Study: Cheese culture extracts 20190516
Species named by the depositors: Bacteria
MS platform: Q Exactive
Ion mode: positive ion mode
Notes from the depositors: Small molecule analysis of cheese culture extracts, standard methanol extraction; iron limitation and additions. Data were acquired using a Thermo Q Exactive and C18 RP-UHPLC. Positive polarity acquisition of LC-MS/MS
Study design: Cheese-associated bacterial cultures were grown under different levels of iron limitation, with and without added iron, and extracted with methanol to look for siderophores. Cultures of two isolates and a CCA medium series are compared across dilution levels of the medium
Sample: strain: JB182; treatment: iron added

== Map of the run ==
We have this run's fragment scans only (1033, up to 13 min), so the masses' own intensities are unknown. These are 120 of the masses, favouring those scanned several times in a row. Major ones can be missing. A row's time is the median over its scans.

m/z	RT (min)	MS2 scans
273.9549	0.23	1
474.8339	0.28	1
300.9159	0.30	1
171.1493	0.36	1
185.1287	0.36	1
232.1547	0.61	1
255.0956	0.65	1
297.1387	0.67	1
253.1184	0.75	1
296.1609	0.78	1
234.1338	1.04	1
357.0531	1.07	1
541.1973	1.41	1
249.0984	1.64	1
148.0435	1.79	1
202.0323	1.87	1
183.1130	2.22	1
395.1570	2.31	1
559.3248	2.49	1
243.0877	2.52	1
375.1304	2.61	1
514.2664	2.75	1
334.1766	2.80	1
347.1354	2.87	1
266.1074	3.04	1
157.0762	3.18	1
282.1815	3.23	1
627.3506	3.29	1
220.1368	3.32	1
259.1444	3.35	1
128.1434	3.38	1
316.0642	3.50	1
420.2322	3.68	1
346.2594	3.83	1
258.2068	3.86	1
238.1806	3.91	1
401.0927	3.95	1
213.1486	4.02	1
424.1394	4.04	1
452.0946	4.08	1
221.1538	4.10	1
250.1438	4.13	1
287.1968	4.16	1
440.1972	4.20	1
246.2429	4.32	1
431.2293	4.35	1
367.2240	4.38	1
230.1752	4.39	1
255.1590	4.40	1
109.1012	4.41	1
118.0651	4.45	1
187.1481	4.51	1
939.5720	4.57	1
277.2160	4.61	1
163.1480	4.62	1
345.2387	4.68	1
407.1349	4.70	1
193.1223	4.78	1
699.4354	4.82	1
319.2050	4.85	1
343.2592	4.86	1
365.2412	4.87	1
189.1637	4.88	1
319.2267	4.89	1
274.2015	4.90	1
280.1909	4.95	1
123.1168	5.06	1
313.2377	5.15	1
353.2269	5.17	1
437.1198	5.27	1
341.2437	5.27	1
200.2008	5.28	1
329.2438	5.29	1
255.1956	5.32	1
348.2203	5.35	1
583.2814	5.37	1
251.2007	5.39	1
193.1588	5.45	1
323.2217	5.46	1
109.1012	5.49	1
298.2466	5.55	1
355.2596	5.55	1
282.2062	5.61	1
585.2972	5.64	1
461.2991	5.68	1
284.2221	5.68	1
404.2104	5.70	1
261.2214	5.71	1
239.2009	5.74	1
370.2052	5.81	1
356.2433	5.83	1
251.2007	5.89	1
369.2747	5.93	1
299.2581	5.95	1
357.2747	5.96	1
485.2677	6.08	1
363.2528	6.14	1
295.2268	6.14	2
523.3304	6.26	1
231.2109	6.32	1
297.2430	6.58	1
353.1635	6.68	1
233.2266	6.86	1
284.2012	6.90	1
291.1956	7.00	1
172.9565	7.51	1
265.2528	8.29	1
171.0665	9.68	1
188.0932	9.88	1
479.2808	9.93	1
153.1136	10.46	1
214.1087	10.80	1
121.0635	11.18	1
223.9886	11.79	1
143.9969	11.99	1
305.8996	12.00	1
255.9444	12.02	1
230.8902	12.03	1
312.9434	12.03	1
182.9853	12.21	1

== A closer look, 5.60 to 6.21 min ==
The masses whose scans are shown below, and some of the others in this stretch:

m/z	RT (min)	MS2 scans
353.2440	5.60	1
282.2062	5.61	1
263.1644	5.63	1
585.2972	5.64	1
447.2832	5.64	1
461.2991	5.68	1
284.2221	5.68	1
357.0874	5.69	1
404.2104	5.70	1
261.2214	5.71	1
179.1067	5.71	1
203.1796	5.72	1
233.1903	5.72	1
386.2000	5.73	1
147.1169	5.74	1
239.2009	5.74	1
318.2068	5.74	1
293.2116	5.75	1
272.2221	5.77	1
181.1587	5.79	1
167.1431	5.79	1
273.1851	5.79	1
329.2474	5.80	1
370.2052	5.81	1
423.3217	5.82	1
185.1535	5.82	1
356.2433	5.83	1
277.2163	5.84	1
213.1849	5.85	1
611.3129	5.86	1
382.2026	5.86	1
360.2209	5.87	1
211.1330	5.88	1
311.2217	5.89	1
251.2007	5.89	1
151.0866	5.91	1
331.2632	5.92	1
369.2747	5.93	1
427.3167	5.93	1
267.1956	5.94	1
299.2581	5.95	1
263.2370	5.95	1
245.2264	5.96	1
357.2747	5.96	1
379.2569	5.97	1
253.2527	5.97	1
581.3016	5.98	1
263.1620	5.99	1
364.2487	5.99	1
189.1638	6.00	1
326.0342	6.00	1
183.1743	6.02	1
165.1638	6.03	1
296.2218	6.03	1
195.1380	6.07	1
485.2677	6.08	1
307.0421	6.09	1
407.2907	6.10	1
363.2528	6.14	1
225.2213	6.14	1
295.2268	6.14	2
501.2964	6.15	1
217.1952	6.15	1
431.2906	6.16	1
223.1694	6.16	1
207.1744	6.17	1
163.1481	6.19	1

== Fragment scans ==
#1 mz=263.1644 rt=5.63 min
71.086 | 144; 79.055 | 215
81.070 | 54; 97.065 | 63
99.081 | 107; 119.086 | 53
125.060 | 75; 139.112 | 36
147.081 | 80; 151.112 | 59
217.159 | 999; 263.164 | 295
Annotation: Ion formula C16H23O3+; adduct and structure open.
Annotated peaks:
- 263.164 precursor
- 217.159 C15H21O+ (CH2O2 lost)
- 151.112 C10H15O+
- 147.081 C10H11O+
- 125.060 C7H9O2+
- 119.086 C9H11+
- 99.081 C6H11O+
- 97.065 C6H9O+
- 81.070 C6H9+
- 79.055 C6H7+
- 71.086 C5H11+

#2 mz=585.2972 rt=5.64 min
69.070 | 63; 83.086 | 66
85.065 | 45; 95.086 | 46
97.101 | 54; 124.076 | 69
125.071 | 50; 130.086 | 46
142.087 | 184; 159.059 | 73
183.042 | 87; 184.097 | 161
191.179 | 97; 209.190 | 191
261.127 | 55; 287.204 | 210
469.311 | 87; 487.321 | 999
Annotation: Likely formula C25H49N2O9PS ([M+H]+, ion C25H50N2O9PS+).
Chance of each structure for C25H49N2O9PS [M+H]+:
- CCCCCCCCCCCC(O)CC(=O)SCCNC(=O)CCNC(=O)C(O)C(C)(C)COP(=O)(O)O (15%)
- CC(C)(COP(=O)(O)O)C(O)C(=O)NCCC(=O)NCCSC(=O)CCCCCCCCCCCCCO (in silico) (11%)
- something else (74%)
Annotated peaks:
- 487.321 C25H47N2O5S+ (H3PO4 lost)
- 469.311 C23H50O5PS+
- 287.204 C16H31O2S+
- 209.190 C14H25O+
- 191.179 C14H23+
- 184.097 C9H14NO3+
- 183.042 C5H12O5P+
- 159.059 C6H11N2OS+
- 142.087 C7H12NO2+
- 130.086 C6H12NO2+
- 125.071 C6H9N2O+
- 124.076 C7H10NO+
- 97.101 C7H13+
- 95.086 C7H11+
- 85.065 C5H9O+
- 83.086 C6H11+
- 69.070 C5H9+

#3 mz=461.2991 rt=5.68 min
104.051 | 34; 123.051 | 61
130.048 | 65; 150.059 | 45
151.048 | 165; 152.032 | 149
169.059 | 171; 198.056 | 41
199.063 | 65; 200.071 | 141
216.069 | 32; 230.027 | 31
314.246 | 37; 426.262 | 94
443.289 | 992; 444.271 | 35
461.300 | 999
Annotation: Likely formula C24H42N2O5 ([M+Na]+, ion C24H42N2NaO5+). Likely class: Carboxylic acids and derivatives.
Annotated peaks:
- 461.300 precursor
- 443.289 C24H40N2NaO4+ (H2O lost)
- 200.071 C12H10NO2+
- 198.056 C12H8NO2+
- 169.059 C5H10N2NaO3+
- 152.032 C5H7NNaO3+
- 151.048 C5H8N2NaO2+
- 130.048 C3H9NNaO3+

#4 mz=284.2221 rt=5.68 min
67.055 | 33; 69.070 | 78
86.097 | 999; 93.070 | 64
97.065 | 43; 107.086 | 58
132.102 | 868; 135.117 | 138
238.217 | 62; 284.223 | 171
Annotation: Likely formula C16H29NO3 ([M+H]+, ion C16H30NO3+). Likely class: Carboxylic acids and derivatives.
Annotated peaks:
- 284.223 precursor
- 238.217 C15H28NO+ (CH2O2 lost)
- 135.117 C10H15+
- 132.102 C6H14NO2+
- 107.086 C8H11+
- 97.065 C6H9O+
- 93.070 C7H9+
- 86.097 C5H12N+
- 69.070 C5H9+

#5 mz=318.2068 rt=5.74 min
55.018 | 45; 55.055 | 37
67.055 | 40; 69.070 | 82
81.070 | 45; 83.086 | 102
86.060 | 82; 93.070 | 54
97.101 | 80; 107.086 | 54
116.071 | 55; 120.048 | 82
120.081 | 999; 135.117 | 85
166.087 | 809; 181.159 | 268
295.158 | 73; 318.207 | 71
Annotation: Ion formula C19H28NO3+; adduct and structure open. Likely class: Carboxylic acids and derivatives.
Annotated peaks:
- 318.207 precursor
- 181.159 C12H21O+
- 166.087 C9H12NO2+
- 135.117 C10H15+
- 120.081 C8H10N+
- 116.071 C5H10NO2+
- 107.086 C8H11+
- 97.101 C7H13+
- 93.070 C7H9+
- 86.060 C4H8NO+
- 83.086 C6H11+
- 81.070 C6H9+
- 69.070 C5H9+
- 67.055 C5H7+
- 55.018 C3H3O+

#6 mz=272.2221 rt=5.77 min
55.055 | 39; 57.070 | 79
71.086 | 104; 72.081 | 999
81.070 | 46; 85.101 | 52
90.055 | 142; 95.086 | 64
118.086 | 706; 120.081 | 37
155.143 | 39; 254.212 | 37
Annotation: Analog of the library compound (CCCCCCCCCCCCCC(=O)NC(CCC)C(=O)O); mass difference -56.0626, -C4H8. 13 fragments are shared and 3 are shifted. Formula C15H29NO3, [M+H]+. Probably C4H8 fewer (shorter chain); the site is not known.
Annotated peaks:
- 254.212 C15H28NO2+ (H2O lost)
- 155.143 C10H19O+
- 118.086 C5H12NO2+
- 95.086 C7H11+
- 90.055 C3H8NO2+
- 85.101 C6H13+
- 81.070 C6H9+
- 72.081 C4H10N+
- 71.086 C5H11+
- 57.070 C4H9+
- 55.055 C4H7+

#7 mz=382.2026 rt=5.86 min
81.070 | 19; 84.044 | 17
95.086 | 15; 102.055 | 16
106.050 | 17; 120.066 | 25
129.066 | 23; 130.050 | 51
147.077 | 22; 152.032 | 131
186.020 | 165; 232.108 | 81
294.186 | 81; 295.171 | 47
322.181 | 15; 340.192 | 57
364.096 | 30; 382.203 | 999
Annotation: Tentative composition C18H33NNaO4S+.
Annotated peaks:
- 382.203 precursor
- 340.192 C16H31NNaO3S+ (C2H2O lost)
- 322.181 C16H29NNaO2S+ (C2H4O2 lost)
- 295.171 C15H28NaO2S+ (C3H5NO2 lost)
- 294.186 C15H29NNaOS+ (C3H4O3 lost)
- 152.032 C5H7NNaO3+
- 130.050 C5H8NO3+
- 120.066 C4H10NO3+
- 106.050 C3H8NO3+
- 102.055 C4H8NO2+
- 95.086 C7H11+
- 84.044 C4H6NO+
- 81.070 C6H9+

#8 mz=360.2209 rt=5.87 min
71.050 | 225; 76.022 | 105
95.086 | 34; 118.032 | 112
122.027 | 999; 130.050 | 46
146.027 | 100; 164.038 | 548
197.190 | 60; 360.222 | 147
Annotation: Tentative composition C18H34NO4S+. Likely class: Carboxylic acids and derivatives.
Annotated peaks:
- 360.222 precursor
- 197.190 C13H25O+
- 164.038 C5H10NO3S+
- 146.027 C5H8NO2S+
- 130.050 C5H8NO3+
- 122.027 C3H8NO2S+
- 118.032 C4H8NOS+
- 76.022 C2H6NS+
- 71.050 C4H7O+

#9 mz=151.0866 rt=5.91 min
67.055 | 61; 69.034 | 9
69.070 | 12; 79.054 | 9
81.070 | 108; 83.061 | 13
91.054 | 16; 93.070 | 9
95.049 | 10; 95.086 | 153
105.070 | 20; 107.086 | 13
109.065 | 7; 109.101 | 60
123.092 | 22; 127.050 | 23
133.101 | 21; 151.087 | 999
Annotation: Ion formula C8H11N2O+; adduct and structure open.
Annotated peaks:
- 151.087 precursor
- 123.092 C7H11N2+ (CO lost)
- 109.065 C7H9O+ (CH2N2 lost)
- 95.086 C7H11+ (CN2O lost)
- 95.049 C6H7O+ (C2H4N2 lost)
- 93.070 C7H9+ (CH2N2O lost)
- 91.054 C7H7+ (CH4N2O lost)
- 83.061 C4H7N2+ (C4H4O lost)
- 81.070 C6H9+ (C2H2N2O lost)
- 79.054 C6H7+ (C2H4N2O lost)
- 69.070 C5H9+ (C3H2N2O lost)
- 69.034 C4H5O+ (C4H6N2 lost)
- 67.055 C5H7+ (C3H4N2O lost)

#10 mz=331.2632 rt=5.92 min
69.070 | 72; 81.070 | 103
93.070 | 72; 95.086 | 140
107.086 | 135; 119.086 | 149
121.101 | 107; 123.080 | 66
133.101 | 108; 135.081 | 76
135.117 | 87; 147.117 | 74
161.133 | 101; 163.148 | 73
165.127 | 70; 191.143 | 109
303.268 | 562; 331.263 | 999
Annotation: Ion formula C22H35O2+; adduct and structure open.
Annotated peaks:
- 331.263 precursor
- 303.268 C21H35O+ (CO lost)
- 191.143 C13H19O+
- 165.127 C11H17O+
- 163.148 C12H19+
- 161.133 C12H17+
- 147.117 C11H15+
- 135.117 C10H15+
- 135.081 C9H11O+
- 133.101 C10H13+
- 123.080 C8H11O+
- 121.101 C9H13+
- 119.086 C9H11+
- 107.086 C8H11+
- 95.086 C7H11+
- 93.070 C7H9+
- 81.070 C6H9+
- 69.070 C5H9+

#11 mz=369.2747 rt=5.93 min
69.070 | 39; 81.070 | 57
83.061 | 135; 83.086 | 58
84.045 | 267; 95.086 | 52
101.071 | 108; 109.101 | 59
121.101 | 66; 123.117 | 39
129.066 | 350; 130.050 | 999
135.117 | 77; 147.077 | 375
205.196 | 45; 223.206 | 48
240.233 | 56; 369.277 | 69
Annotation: Likely formula C20H36N2O4 ([M+H]+, ion C20H37N2O4+). Likely class: Carboxylic acids and derivatives.
Annotated peaks:
- 369.277 precursor
- 240.233 C15H30NO+
- 223.206 C15H27O+
- 205.196 C15H25+
- 147.077 C5H11N2O3+
- 135.117 C10H15+
- 130.050 C5H8NO3+
- 129.066 C5H9N2O2+
- 121.101 C9H13+
- 109.101 C8H13+
- 101.071 C4H9N2O+
- 95.086 C7H11+
- 84.045 C4H6NO+
- 83.086 C6H11+
- 83.061 C4H7N2+
- 81.070 C6H9+

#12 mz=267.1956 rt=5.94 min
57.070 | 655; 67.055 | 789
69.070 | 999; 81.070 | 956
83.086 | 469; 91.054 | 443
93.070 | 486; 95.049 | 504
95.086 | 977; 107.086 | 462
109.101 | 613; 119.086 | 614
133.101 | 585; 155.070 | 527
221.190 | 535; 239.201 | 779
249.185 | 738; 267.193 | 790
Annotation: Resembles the [M+H]+ spectrum of FA 18:3;O (m/z 295.2268); the precursor differs by -C2H4. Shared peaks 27, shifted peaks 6. So [M+H]+ of C16H26O3. The scaffold is a hypothesis.
Annotated peaks:
- 267.193 precursor
- 249.185 C16H25O2+ (H2O lost)
- 221.190 C15H25O+ (CH2O2 lost)
- 133.101 C10H13+
- 119.086 C9H11+
- 109.101 C8H13+
- 107.086 C8H11+
- 95.086 C7H11+
- 95.049 C6H7O+
- 93.070 C7H9+
- 91.054 C7H7+
- 83.086 C6H11+
- 81.070 C6H9+
- 69.070 C5H9+
- 67.055 C5H7+
- 57.070 C4H9+

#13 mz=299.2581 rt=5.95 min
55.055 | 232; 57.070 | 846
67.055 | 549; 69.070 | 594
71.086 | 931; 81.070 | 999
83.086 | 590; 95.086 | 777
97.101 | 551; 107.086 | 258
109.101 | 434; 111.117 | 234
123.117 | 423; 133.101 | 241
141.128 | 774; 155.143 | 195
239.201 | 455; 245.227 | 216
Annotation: Ion formula C18H35O3+; adduct and structure open. Likely class: Fatty Acyls.
Annotated peaks:
- 245.227 C18H29+ (3 H2O lost)
- 239.201 C15H27O2+ (C3H8O lost)
- 155.143 C10H19O+
- 141.128 C9H17O+
- 133.101 C10H13+
- 123.117 C9H15+
- 111.117 C8H15+
- 109.101 C8H13+
- 107.086 C8H11+
- 97.101 C7H13+
- 95.086 C7H11+
- 83.086 C6H11+
- 81.070 C6H9+
- 71.086 C5H11+
- 69.070 C5H9+
- 67.055 C5H7+
- 57.070 C4H9+
- 55.055 C4H7+

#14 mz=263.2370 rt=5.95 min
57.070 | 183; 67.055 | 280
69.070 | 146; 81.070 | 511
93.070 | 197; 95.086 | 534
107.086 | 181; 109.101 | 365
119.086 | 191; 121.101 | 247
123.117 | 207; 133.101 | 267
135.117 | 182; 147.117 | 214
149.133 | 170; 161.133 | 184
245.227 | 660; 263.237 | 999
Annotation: Ion formula C18H31O+; adduct and structure open. Likely class: Fatty Acyls.
Annotated peaks:
- 263.237 precursor
- 245.227 C18H29+ (H2O lost)
- 161.133 C12H17+
- 149.133 C11H17+
- 147.117 C11H15+
- 135.117 C10H15+
- 133.101 C10H13+
- 123.117 C9H15+
- 121.101 C9H13+
- 119.086 C9H11+
- 109.101 C8H13+
- 107.086 C8H11+
- 95.086 C7H11+
- 93.070 C7H9+
- 81.070 C6H9+
- 69.070 C5H9+
- 67.055 C5H7+
- 57.070 C4H9+

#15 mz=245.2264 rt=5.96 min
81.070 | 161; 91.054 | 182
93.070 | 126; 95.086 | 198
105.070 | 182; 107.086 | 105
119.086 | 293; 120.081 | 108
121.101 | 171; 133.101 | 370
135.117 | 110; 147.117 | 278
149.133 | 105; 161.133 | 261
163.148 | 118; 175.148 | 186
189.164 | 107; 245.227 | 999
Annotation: Level 4: C18H29+.
Annotated peaks:
- 245.227 precursor
- 189.164 C14H21+ (C4H8 lost)
- 175.148 C13H19+ (C5H10 lost)
- 163.148 C12H19+ (C6H10 lost)
- 161.133 C12H17+ (C6H12 lost)
- 149.133 C11H17+ (C7H12 lost)
- 147.117 C11H15+ (C7H14 lost)
- 135.117 C10H15+
- 133.101 C10H13+
- 121.101 C9H13+
- 119.086 C9H11+
- 107.086 C8H11+
- 105.070 C8H9+
- 95.086 C7H11+
- 93.070 C7H9+
- 91.054 C7H7+
- 81.070 C6H9+

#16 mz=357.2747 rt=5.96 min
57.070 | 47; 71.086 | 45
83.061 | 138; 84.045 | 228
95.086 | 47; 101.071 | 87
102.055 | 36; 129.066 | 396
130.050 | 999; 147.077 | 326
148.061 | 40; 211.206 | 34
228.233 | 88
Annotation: Neutral formula C19H36N2O4 ([M+H]+); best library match Gln-C14:0, SMILES CCCCCCCCCCCCCC(=O)NC(CCC(N)=O)C(=O)O. Chain isomers are possible.
Annotated peaks:
- 228.233 C14H30NO+
- 211.206 C14H27O+
- 147.077 C5H11N2O3+
- 130.050 C5H8NO3+
- 129.066 C5H9N2O2+
- 102.055 C4H8NO2+
- 101.071 C4H9N2O+
- 95.086 C7H11+
- 84.045 C4H6NO+
- 83.061 C4H7N2+

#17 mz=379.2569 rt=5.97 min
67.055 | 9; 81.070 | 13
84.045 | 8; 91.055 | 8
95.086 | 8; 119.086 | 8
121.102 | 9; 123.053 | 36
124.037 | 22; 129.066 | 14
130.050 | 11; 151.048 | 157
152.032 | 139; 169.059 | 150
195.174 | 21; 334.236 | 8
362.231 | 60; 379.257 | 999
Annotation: Appears at about the same time as scan 16, and the two masses fit one molecule, C19H36N2O4, as [M+H]+ there and [M+Na]+ here. [M+Na]+ of C19H36N2O4. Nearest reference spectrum Gln-C14:0, CCCCCCCCCCCCCC(=O)NC(CCC(N)=O)C(=O)O; the fit is partial, so an isomer is as likely. Chain, branch and double-bond positions are not determined.
Annotated peaks:
- 379.257 precursor
- 169.059 C5H10N2NaO3+
- 152.032 C5H7NNaO3+
- 151.048 C5H8N2NaO2+
- 124.037 C4H7NNaO2+
- 123.053 C4H8N2NaO+

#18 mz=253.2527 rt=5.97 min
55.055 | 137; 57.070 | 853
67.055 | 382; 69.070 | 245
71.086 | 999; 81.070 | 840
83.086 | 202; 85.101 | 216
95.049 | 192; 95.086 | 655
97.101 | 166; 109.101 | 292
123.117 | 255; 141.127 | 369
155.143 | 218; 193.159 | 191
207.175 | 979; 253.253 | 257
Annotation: Ion formula C17H33O+; adduct and structure open. Likely class: Fatty Acyls.
Annotated peaks:
- 253.253 precursor
- 155.143 C10H19O+ (C7H14 lost)
- 141.127 C9H17O+
- 123.117 C9H15+
- 109.101 C8H13+
- 97.101 C7H13+
- 95.086 C7H11+
- 85.101 C6H13+
- 83.086 C6H11+
- 81.070 C6H9+
- 71.086 C5H11+
- 69.070 C5H9+
- 67.055 C5H7+
- 57.070 C4H9+
- 55.055 C4H7+

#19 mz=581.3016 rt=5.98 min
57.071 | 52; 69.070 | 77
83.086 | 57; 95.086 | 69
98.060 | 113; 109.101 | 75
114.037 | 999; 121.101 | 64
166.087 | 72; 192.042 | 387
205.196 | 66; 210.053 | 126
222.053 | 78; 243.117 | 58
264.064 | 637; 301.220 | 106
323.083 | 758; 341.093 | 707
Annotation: Small ions: 166.087 C9H12NO2+, 121.101 C9H13+, 109.101 C8H13+, 98.060 C5H8NO+, 95.086 C7H11+, 83.086 C6H11+, 69.070 C5H9+. Formula: undetermined. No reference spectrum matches.

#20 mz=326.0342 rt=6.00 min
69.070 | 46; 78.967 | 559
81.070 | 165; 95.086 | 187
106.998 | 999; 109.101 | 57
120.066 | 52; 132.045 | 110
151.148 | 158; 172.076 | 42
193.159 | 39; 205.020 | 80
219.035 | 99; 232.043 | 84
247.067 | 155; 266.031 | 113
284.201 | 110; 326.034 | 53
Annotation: Small ions: 120.066 C4H10NO3+, 109.101 C8H13+, 95.086 C7H11+, 81.070 C6H9+. Formula: undetermined. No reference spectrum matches.

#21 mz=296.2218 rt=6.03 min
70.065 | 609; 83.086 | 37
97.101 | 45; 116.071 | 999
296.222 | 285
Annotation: Ion formula C17H30NO3+; adduct and structure open. Likely class: Carboxylic acids and derivatives.
Annotated peaks:
- 296.222 precursor
- 116.071 C5H10NO2+
- 97.101 C7H13+
- 70.065 C4H8N+

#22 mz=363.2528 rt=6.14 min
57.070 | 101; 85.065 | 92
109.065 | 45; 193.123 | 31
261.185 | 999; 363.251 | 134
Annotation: Ion formula C22H35O4+; adduct and structure open.
Annotated peaks:
- 363.251 precursor
- 261.185 C17H25O2+
- 109.065 C7H9O+
- 85.065 C5H9O+
- 57.070 C4H9+

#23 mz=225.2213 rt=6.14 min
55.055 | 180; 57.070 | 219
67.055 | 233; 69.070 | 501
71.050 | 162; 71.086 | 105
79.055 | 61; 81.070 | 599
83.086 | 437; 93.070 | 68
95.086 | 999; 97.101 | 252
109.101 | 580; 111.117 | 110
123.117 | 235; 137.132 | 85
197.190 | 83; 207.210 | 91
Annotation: Ion formula C15H29O+; adduct and structure open.
Annotated peaks:
- 207.210 C15H27+ (H2O lost)
- 197.190 C13H25O+ (C2H4 lost)
- 137.132 C10H17+ (C5H12O lost)
- 123.117 C9H15+
- 111.117 C8H15+
- 109.101 C8H13+
- 97.101 C7H13+
- 95.086 C7H11+
- 93.070 C7H9+
- 83.086 C6H11+
- 81.070 C6H9+
- 79.055 C6H7+
- 71.086 C5H11+
- 71.050 C4H7O+
- 69.070 C5H9+
- 67.055 C5H7+
- 57.070 C4H9+
- 55.055 C4H7+

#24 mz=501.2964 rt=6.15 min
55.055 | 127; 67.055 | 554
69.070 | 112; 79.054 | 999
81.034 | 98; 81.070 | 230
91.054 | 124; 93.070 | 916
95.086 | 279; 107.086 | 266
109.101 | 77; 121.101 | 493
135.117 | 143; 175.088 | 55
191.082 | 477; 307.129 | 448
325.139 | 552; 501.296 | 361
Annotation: Tentative composition C28H41N2O6+.
Annotated peaks:
- 501.296 precursor
- 325.139 C15H21N2O6+
- 307.129 C15H19N2O5+
- 191.082 C10H11N2O2+
- 175.088 C10H11N2O+
- 135.117 C10H15+
- 121.101 C9H13+
- 109.101 C8H13+
- 107.086 C8H11+
- 95.086 C7H11+
- 93.070 C7H9+
- 91.054 C7H7+
- 81.070 C6H9+
- 81.034 C5H5O+
- 79.054 C6H7+
- 69.070 C5H9+
- 67.055 C5H7+
- 55.055 C4H7+

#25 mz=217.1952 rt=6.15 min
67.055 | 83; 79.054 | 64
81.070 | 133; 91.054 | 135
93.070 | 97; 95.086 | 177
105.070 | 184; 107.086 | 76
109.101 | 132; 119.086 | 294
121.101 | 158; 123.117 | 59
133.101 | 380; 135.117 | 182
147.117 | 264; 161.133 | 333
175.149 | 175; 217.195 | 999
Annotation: Ion formula C16H25+; adduct and structure open.
Annotated peaks:
- 217.195 precursor
- 175.149 C13H19+ (C3H6 lost)
- 161.133 C12H17+ (C4H8 lost)
- 147.117 C11H15+ (C5H10 lost)
- 135.117 C10H15+ (C6H10 lost)
- 133.101 C10H13+ (C6H12 lost)
- 123.117 C9H15+ (C7H10 lost)
- 121.101 C9H13+ (C7H12 lost)
- 119.086 C9H11+ (C7H14 lost)
- 109.101 C8H13+
- 107.086 C8H11+
- 105.070 C8H9+
- 95.086 C7H11+
- 93.070 C7H9+
- 91.054 C7H7+
- 81.070 C6H9+
- 79.054 C6H7+
- 67.055 C5H7+

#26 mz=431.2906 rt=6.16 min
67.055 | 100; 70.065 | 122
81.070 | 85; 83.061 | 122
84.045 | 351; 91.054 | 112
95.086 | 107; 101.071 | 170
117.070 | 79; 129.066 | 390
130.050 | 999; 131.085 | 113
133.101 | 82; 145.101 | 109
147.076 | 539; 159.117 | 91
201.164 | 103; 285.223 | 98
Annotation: Likely formula C25H38N2O4 ([M+H]+, ion C25H39N2O4+). Likely class: Carboxylic acids and derivatives.
Annotated peaks:
- 285.223 C20H29O+
- 201.164 C15H21+
- 159.117 C12H15+
- 147.076 C5H11N2O3+
- 145.101 C11H13+
- 133.101 C10H13+
- 131.085 C10H11+
- 130.050 C5H8NO3+
- 129.066 C5H9N2O2+
- 117.070 C9H9+
- 101.071 C4H9N2O+
- 95.086 C7H11+
- 91.054 C7H7+
- 84.045 C4H6NO+
- 83.061 C4H7N2+
- 81.070 C6H9+
- 70.065 C4H8N+
- 67.055 C5H7+

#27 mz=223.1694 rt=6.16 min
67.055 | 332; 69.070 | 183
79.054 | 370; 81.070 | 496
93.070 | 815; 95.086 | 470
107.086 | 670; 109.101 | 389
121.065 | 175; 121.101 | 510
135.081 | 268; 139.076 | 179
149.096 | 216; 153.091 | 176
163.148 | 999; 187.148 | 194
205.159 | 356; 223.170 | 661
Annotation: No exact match. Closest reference: 2-(6-hydroxy-6-methyloctyl)-2H-furan-5-one, CCC(C)(O)CCCCCC1C=CC(=O)O1 ([M+H-H2O]+ 209.1536), shifted by +14.0157 (+CH2). 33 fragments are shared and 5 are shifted. Ion formula C14H23O2+. Reads as one more CH2 (methylated form or homolog). The link is tentative.
Annotated peaks:
- 223.170 precursor
- 205.159 C14H21O+ (H2O lost)
- 187.148 C14H19+ (2 H2O lost)
- 163.148 C12H19+ (C2H4O2 lost)
- 153.091 C9H13O2+ (C5H10 lost)
- 149.096 C10H13O+ (C4H10O lost)
- 139.076 C8H11O2+ (C6H12 lost)
- 135.081 C9H11O+ (C5H12O lost)
- 121.101 C9H13+
- 121.065 C8H9O+
- 109.101 C8H13+
- 107.086 C8H11+
- 95.086 C7H11+
- 93.070 C7H9+
- 81.070 C6H9+
- 79.054 C6H7+
- 69.070 C5H9+
- 67.055 C5H7+

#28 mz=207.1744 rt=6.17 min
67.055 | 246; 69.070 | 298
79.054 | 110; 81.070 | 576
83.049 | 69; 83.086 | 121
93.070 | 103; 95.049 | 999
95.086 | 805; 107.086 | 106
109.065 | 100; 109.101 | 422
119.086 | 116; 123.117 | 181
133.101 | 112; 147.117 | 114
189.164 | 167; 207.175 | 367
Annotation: Ion formula C14H23O+; adduct and structure open.
Annotated peaks:
- 207.175 precursor
- 189.164 C14H21+ (H2O lost)
- 147.117 C11H15+ (C3H8O lost)
- 133.101 C10H13+ (C4H10O lost)
- 123.117 C9H15+ (C5H8O lost)
- 119.086 C9H11+ (C5H12O lost)
- 109.101 C8H13+ (C6H10O lost)
- 109.065 C7H9O+ (C7H14 lost)
- 107.086 C8H11+
- 95.086 C7H11+
- 95.049 C6H7O+
- 93.070 C7H9+
- 83.086 C6H11+
- 83.049 C5H7O+
- 81.070 C6H9+
- 79.054 C6H7+
- 69.070 C5H9+
- 67.055 C5H7+

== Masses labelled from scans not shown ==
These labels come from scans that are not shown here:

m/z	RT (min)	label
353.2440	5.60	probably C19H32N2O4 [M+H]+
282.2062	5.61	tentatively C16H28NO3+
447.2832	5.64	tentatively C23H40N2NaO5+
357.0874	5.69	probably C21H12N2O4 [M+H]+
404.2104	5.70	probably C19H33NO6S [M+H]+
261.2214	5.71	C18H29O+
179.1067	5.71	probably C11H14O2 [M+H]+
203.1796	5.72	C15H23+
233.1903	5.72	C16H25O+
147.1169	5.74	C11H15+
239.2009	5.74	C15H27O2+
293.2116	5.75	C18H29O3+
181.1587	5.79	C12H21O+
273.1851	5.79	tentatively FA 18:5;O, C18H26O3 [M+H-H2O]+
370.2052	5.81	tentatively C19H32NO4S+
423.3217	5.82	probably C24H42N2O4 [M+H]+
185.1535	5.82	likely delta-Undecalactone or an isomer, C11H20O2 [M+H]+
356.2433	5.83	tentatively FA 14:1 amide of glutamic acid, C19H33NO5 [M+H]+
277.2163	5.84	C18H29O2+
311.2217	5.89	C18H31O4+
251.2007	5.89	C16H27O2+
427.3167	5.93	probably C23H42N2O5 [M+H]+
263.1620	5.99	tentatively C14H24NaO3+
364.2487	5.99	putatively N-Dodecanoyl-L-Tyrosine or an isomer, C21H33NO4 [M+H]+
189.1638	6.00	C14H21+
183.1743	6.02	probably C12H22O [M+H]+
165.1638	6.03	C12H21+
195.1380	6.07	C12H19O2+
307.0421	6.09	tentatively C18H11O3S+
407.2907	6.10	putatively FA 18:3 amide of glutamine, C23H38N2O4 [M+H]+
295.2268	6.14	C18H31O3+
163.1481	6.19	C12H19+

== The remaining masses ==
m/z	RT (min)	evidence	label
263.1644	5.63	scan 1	C16H23O3+
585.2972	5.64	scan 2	probably C25H49N2O9PS [M+H]+
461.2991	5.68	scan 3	probably C24H42N2O5 [M+Na]+
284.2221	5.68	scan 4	probably C16H29NO3 [M+H]+
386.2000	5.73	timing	probably [M+H-H2O]+ of the molecule that gives 404.2104 (C19H33NO6S)
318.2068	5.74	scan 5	C19H28NO3+
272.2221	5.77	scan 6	probably C15H29NO3 [M+H]+
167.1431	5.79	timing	probably [M+H-H2O]+ of the molecule that gives 185.1535 (likely delta-Undecalactone or an isomer)
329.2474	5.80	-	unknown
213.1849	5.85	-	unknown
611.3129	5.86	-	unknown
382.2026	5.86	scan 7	tentatively C18H33NNaO4S+
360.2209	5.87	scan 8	tentatively C18H34NO4S+
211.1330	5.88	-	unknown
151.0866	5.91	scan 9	C8H11N2O+
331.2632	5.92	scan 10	C22H35O2+
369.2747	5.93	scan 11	probably C20H36N2O4 [M+H]+
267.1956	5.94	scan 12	probably C16H26O3 [M+H]+
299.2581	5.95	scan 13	C18H35O3+
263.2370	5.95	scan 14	C18H31O+
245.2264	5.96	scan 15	C18H29+
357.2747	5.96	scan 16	putatively Gln-C14:0 or an isomer, C19H36N2O4 [M+H]+
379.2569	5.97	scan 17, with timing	probably [M+Na]+ of the molecule that gives 357.2747 (putatively Gln-C14:0 or an isomer)
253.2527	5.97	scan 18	C17H33O+
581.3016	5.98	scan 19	unknown
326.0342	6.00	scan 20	unknown
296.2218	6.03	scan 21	C17H30NO3+
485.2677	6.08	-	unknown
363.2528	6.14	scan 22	C22H35O4+
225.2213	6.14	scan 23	C15H29O+
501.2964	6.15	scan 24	tentatively C28H41N2O6+
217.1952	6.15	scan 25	C16H25+
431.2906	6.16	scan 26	probably C25H38N2O4 [M+H]+
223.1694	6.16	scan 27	C14H23O2+
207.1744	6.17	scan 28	C14H23O+

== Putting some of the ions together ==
- At 5.70 min, 2 masses probably come from one molecule, C19H33NO6S: 404.2104 [M+H]+ and 386.2000 [M+H-H2O]+.
- At 5.82 min, 2 masses probably come from one molecule, likely delta-Undecalactone or an isomer (C11H20O2): 185.1535 [M+H]+ and 167.1431 [M+H-H2O]+.
- At 5.96 min, 2 masses probably come from one molecule, putatively Gln-C14:0 or an isomer (C19H36N2O4): 357.2747 [M+H]+ and 379.2569 [M+Na]+.